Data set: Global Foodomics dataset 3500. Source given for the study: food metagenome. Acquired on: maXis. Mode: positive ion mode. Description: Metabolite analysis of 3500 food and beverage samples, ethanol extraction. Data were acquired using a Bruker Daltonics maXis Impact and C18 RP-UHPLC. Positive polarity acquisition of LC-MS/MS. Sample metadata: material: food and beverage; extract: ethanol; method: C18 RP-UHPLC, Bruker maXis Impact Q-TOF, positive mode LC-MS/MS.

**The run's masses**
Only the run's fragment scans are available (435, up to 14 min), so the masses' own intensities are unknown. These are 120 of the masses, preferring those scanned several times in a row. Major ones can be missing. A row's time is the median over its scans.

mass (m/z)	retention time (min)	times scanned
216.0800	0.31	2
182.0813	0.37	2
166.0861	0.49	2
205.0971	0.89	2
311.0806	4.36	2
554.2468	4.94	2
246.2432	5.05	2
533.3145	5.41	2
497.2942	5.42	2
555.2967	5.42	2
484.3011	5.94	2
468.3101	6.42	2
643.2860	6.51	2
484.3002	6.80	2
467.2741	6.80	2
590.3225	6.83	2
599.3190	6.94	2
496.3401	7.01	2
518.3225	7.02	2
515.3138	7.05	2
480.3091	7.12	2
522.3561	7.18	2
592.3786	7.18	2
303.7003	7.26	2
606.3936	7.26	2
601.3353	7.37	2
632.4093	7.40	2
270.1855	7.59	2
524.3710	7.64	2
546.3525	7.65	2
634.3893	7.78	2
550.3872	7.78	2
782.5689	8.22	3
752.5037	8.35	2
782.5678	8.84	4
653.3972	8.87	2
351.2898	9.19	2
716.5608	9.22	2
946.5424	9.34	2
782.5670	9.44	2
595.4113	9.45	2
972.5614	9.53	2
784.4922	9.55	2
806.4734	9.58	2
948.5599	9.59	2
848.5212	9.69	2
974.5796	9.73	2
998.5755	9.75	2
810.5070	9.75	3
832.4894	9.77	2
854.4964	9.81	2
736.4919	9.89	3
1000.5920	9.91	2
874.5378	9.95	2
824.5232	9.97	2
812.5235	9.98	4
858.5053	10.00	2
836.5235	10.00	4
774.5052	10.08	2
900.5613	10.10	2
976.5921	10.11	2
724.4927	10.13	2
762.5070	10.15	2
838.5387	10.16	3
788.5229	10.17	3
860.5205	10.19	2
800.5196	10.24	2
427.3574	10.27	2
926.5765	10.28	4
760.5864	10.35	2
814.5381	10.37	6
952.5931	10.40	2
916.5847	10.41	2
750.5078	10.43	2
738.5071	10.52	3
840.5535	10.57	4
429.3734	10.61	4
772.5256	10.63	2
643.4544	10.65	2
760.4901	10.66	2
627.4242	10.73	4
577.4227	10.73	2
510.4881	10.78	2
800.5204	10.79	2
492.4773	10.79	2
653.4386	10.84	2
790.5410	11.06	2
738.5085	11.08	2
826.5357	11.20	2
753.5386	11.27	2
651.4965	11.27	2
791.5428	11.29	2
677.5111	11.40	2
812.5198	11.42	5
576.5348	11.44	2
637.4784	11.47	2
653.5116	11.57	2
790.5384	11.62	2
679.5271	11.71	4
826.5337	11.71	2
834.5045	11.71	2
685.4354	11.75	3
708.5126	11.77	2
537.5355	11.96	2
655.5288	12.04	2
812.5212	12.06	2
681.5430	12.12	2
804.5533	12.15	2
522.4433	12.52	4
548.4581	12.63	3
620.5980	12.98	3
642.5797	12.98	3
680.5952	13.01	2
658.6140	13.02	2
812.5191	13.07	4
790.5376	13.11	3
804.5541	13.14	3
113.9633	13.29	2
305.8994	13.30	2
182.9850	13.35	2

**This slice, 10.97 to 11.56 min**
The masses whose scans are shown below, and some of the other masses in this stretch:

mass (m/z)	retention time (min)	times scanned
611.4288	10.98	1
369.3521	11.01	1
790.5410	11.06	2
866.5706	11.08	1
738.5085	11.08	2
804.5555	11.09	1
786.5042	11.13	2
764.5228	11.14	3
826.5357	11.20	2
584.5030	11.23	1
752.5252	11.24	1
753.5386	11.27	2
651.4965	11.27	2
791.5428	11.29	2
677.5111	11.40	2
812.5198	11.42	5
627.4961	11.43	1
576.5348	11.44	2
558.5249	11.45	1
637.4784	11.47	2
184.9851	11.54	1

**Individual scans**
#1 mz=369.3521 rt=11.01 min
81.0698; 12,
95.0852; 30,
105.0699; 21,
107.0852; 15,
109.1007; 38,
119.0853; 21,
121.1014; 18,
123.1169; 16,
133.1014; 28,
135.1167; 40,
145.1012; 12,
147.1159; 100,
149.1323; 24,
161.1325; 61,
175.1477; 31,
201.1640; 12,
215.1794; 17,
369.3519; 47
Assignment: Composition C27H45+; not identified further.
Assigned peaks:
m/z 81.0698 C6H9+
m/z 95.0852 C7H11+
m/z 105.0699 C8H9+
m/z 107.0852 C8H11+
m/z 109.1007 C8H13+
m/z 119.0853 C9H11+
m/z 121.1014 C9H13+
m/z 123.1169 C9H15+
m/z 133.1014 C10H13+
m/z 135.1167 C10H15+
m/z 145.1012 C11H13+
m/z 147.1159 C11H15+
m/z 149.1323 C11H17+
m/z 161.1325 C12H17+
m/z 175.1477 C13H19+
m/z 201.1640 C15H21+
m/z 215.1794 C16H23+
m/z 369.3519 precursor

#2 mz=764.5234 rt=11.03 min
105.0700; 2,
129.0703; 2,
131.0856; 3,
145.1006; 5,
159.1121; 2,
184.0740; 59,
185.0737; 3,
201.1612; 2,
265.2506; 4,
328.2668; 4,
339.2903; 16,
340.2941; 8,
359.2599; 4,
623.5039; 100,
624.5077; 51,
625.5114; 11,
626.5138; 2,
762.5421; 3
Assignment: Composition C43H75NO8P+; not identified further.
Assigned peaks:
m/z 145.1006 C11H13+
m/z 339.2903 C21H39O3+
m/z 623.5039 C41H67O4+

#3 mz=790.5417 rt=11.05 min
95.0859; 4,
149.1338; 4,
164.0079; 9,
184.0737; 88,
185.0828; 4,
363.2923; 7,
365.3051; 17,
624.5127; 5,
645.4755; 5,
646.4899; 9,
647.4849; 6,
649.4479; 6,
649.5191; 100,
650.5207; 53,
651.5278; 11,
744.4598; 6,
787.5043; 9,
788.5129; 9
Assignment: Composition C45H77NO8P+; not identified further. Class: Glycerophospholipids.
Assigned peaks:
m/z 365.3051 C23H41O3+
m/z 649.5191 C43H69O4+

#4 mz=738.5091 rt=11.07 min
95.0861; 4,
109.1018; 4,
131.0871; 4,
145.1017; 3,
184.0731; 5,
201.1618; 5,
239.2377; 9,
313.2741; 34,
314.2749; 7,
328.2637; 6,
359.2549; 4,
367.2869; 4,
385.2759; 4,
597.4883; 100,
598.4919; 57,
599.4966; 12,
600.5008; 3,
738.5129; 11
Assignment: Composition C41H73NO8P+; not identified further. Class: Glycerophospholipids.
Assigned peaks:
m/z 95.0861 C7H11+
m/z 109.1018 C8H13+
m/z 313.2741 C19H37O3+
m/z 328.2637 C22H34NO+
m/z 597.4883 C39H65O4+
m/z 598.4919 C39H66O4+•
m/z 738.5129 precursor

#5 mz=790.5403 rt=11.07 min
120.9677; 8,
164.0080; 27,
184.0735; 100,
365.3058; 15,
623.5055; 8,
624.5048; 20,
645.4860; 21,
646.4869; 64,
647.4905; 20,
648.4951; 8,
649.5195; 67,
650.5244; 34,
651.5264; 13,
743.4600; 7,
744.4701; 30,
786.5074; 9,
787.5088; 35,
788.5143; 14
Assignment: Composition C45H77NO8P+; not identified further.
Assigned peaks:
m/z 120.9677 C2H2O4P+
m/z 365.3058 C23H41O3+
m/z 649.5195 C43H69O4+
m/z 650.5244 C39H73NO4P+
m/z 744.4701 C43H69O8P+•

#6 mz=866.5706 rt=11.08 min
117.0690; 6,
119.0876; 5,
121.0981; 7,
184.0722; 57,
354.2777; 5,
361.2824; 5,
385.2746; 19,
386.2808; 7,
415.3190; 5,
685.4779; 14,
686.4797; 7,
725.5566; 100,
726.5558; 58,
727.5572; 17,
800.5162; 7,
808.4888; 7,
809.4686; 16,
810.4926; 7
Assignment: Composition C51H81NO8P+; not identified further.
Assigned peaks:
m/z 117.0690 C9H9+
m/z 385.2746 C25H37O3+
m/z 415.3190 C27H43O3+
m/z 685.4779 C38H70O8P+
m/z 726.5558 C45H77NO4P+
m/z 808.4888 C47H71NO8P+ loss of C4H10

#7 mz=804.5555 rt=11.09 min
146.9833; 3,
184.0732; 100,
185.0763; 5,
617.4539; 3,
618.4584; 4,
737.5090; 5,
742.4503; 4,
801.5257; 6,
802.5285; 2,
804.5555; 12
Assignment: [M+H]+ of PC 38:7, C46H78NO8P.
Assigned peaks:
m/z 737.5090 C42H74O8P+ loss of C4H5N
m/z 804.5555 precursor

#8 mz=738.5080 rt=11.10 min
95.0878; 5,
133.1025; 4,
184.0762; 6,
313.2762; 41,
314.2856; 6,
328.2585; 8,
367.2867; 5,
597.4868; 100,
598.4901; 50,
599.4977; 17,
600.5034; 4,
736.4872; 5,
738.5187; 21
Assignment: Composition C41H73NO8P+; not identified further. Class: Glycerophospholipids.
Assigned peaks:
m/z 313.2762 C22H35N+•
m/z 597.4868 C39H65O4+

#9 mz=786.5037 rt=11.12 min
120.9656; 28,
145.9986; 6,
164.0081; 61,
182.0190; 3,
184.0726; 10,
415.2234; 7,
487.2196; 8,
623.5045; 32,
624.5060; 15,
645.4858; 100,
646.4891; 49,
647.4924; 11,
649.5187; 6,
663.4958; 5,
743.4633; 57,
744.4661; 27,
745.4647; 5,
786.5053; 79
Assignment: Composition C43H74NNaO8P+; not identified further.
Assigned peaks:
m/z 164.0081 C2H8NNaO4P+
m/z 487.2196 C25H37NaO6P+
m/z 623.5045 C41H67O4+
m/z 743.4633 C41H69NaO8P+ loss of C2H5N
m/z 786.5053 precursor

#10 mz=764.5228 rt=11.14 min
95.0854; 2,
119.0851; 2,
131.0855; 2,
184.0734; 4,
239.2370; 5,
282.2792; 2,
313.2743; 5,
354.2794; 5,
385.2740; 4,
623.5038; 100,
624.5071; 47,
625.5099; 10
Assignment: Fragments are those of a phosphatidylethanolamine. Mass fits PE 38:6, C43H74NO8P, as [M+H]+.
Assigned peaks:
m/z 239.2370 C16H31O+
m/z 313.2743 C19H37O3+
m/z 354.2794 C24H36NO+
m/z 623.5038 C41H67O4+

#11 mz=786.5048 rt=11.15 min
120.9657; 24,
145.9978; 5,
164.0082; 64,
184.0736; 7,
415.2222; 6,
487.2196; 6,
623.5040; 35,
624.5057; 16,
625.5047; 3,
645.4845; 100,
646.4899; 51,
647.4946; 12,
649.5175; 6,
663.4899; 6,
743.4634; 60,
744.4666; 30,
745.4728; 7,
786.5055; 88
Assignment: Composition C43H74NNaO8P+; not identified further.
Assigned peaks:
m/z 145.9978 C2H6NNaO3P+
m/z 164.0082 C2H8NNaO4P+
m/z 487.2196 C25H37NaO6P+
m/z 623.5040 C41H67O4+
m/z 649.5175 C41H70NaO4+
m/z 743.4634 C41H69NaO8P+ loss of C2H5N
m/z 744.4666 C41H70NaO8P+•
m/z 786.5055 precursor

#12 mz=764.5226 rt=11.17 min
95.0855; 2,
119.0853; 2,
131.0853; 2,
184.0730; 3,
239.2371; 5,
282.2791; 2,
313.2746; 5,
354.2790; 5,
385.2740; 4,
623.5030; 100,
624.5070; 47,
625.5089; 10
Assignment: Lipid: PE 38:6 (C43H74NO8P, [M+H]+).
Assigned peaks:
m/z 239.2371 C16H31O+
m/z 313.2746 C19H37O3+
m/z 354.2790 C24H36NO+
m/z 623.5030 C41H67O4+

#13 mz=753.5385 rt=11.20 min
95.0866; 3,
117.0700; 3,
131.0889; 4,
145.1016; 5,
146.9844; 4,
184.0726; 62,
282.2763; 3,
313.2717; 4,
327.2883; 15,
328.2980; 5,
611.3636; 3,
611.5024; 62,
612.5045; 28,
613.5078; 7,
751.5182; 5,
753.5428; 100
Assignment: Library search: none. No formula scored well. By mass alone: 145.1016 C11H13+, 117.0700 C9H9+.

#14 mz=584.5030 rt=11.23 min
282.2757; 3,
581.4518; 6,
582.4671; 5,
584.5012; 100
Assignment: Composition C36H67NNaO3+; not identified further. Another ion of the same compound would help confirm this.

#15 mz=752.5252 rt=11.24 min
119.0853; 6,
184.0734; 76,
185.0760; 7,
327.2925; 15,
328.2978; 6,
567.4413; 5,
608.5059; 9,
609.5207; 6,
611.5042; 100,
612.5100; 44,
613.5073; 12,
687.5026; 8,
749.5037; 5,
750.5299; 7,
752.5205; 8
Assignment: Best ion formula, uncertain: C42H75NO8P+. Class: Glycerophospholipids.
Assigned peaks:
m/z 119.0853 C9H11+
m/z 327.2925 C23H37N+•
m/z 567.4413 C37H59O4+
m/z 609.5207 C41H69O3+
m/z 611.5042 C40H67O4+
m/z 752.5205 precursor

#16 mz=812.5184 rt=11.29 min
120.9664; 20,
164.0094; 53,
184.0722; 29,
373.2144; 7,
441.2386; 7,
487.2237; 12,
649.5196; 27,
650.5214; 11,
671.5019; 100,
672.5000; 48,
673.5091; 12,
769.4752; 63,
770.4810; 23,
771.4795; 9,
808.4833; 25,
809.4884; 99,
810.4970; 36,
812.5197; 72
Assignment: Composition C45H76NNaO8P+; not identified further.
Assigned peaks:
m/z 487.2237 C27H36O6P+
m/z 649.5196 C43H69O4+
m/z 769.4752 C43H71NaO8P+ loss of C2H5N
m/z 812.5197 precursor

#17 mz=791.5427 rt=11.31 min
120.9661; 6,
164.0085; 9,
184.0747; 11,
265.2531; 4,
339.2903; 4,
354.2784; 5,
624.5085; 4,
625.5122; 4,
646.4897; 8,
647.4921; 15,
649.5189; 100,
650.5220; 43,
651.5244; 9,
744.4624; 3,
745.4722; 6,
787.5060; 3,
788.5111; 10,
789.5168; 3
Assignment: Best ion formula, uncertain: C45H77NO8P+. What was isolated is the M+1 isotope of that ion.

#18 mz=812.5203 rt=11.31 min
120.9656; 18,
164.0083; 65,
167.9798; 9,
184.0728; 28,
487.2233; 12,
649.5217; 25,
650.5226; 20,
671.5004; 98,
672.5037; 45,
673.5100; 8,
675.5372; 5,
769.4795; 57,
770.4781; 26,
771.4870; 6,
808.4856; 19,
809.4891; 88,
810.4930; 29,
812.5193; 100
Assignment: Composition C45H76NNaO8P+; not identified further.

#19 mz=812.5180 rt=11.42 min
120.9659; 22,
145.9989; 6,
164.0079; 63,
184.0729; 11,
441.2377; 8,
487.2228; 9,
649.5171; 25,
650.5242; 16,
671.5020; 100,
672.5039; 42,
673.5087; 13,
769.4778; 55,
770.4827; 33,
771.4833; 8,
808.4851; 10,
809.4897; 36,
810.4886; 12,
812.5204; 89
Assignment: Composition C45H76NNaO8P+; not identified further.
Assigned peaks:
m/z 164.0079 C2H8NNaO4P+
m/z 769.4778 C43H71NaO8P+ loss of C2H5N
m/z 770.4827 C43H72NaO8P+•
m/z 812.5204 precursor

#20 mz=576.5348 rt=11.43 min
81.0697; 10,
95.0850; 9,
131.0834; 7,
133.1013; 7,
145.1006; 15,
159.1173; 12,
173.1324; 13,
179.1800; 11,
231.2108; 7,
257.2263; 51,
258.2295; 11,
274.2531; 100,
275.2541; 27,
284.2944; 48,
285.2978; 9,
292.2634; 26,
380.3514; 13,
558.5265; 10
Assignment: Likely formula C37H69NO3 ([M+H]+, ion C37H70NO3+). Class: Sphingolipids.
Assigned peaks:
m/z 81.0697 C6H9+
m/z 95.0850 C7H11+
m/z 133.1013 C10H13+
m/z 145.1006 C11H13+
m/z 159.1173 C12H15+
m/z 173.1324 C13H17+
m/z 179.1800 C13H23+
m/z 231.2108 C17H27+
m/z 257.2263 C19H29+
m/z 274.2531 C19H32N+
m/z 284.2944 C18H38NO+
m/z 292.2634 C19H34NO+
m/z 380.3514 C24H46NO2+

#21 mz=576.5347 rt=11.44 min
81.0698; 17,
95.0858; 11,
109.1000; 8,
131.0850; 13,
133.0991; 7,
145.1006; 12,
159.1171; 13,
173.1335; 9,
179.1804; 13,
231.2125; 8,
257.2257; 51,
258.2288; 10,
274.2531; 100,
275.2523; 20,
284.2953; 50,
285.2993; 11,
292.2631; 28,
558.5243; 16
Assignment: Likely formula C37H69NO3 ([M+H]+, ion C37H70NO3+).
Assigned peaks:
m/z 81.0698 C6H9+
m/z 95.0858 C7H11+
m/z 109.1000 C8H13+
m/z 131.0850 C10H11+
m/z 145.1006 C11H13+
m/z 159.1171 C12H15+
m/z 257.2257 C19H29+
m/z 274.2531 C19H32N+
m/z 284.2953 C18H38NO+
m/z 292.2631 C19H34NO+
m/z 558.5243 C37H68NO2+ loss of H2O

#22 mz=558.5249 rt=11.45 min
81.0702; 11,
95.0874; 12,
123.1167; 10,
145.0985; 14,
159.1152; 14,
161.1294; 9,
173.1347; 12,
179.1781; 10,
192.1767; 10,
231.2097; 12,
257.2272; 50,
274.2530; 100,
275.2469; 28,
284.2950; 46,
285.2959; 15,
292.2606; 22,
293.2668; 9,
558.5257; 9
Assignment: Elutes with scan 20, and the two masses fit one molecule, C37H69NO3, as [M+H]+ there and [M+H-H2O]+ here. Tentatively the lipid Cer 37:3;O2 (C37H69NO3, [M+H-H2O]+). Another ion of the same compound would help confirm this.
Assigned peaks:
m/z 81.0702 C6H9+
m/z 123.1167 C9H15+
m/z 231.2097 C17H27+
m/z 257.2272 C19H29+
m/z 274.2530 C19H32N+
m/z 284.2950 C18H38NO+
m/z 558.5257 precursor

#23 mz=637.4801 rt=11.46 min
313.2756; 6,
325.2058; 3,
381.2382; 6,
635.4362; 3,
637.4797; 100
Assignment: Best ion formula, uncertain: C39H66NaO5+. Another ion of the same compound would help confirm this.

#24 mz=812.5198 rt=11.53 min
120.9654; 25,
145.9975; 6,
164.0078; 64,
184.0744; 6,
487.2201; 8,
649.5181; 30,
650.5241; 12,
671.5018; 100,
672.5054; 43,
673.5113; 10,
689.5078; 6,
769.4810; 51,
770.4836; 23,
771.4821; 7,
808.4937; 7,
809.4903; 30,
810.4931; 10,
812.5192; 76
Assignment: Composition C45H76NNaO8P+; not identified further. Class: Glycerophospholipids.
Assigned peaks:
m/z 145.9975 C2H6NNaO3P+
m/z 164.0078 C2H8NNaO4P+
m/z 487.2201 C25H37NaO6P+
m/z 812.5192 precursor

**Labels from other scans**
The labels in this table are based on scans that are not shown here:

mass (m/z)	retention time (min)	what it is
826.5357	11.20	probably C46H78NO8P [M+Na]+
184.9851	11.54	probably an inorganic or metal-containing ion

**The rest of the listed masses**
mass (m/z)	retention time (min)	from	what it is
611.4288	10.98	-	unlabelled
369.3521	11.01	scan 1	C27H45+
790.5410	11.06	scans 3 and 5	C45H77NO8P+
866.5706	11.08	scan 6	C51H81NO8P+
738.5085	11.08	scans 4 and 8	C41H73NO8P+
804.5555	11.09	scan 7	PC 38:7, C46H78NO8P [M+H]+
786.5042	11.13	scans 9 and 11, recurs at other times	C43H74NNaO8P+ (perhaps background, or a peak's tail)
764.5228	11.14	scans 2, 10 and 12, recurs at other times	PE 38:6, C43H74NO8P [M+H]+ (perhaps background, or a peak's tail)
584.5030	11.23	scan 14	probably C36H67NNaO3+
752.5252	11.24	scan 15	tentatively C42H75NO8P+
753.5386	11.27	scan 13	unlabelled
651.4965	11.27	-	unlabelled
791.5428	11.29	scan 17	perhaps an isotope peak of C45H77NO8P+
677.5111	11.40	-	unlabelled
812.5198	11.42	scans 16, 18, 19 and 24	C45H76NNaO8P+
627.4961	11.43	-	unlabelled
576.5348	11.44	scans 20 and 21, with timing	probably [M+H]+ of the molecule that gives 558.5249 (tentatively Cer 37:3;O2)
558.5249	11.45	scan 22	tentatively Cer 37:3;O2, C37H69NO3 [M+H-H2O]+
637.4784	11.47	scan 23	tentatively C39H66NaO5+

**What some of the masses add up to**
- At 11.45 min, 2 masses probably come from one molecule, tentatively Cer 37:3;O2 (C37H69NO3): 558.5249 [M+H-H2O]+ and 576.5348 [M+H]+.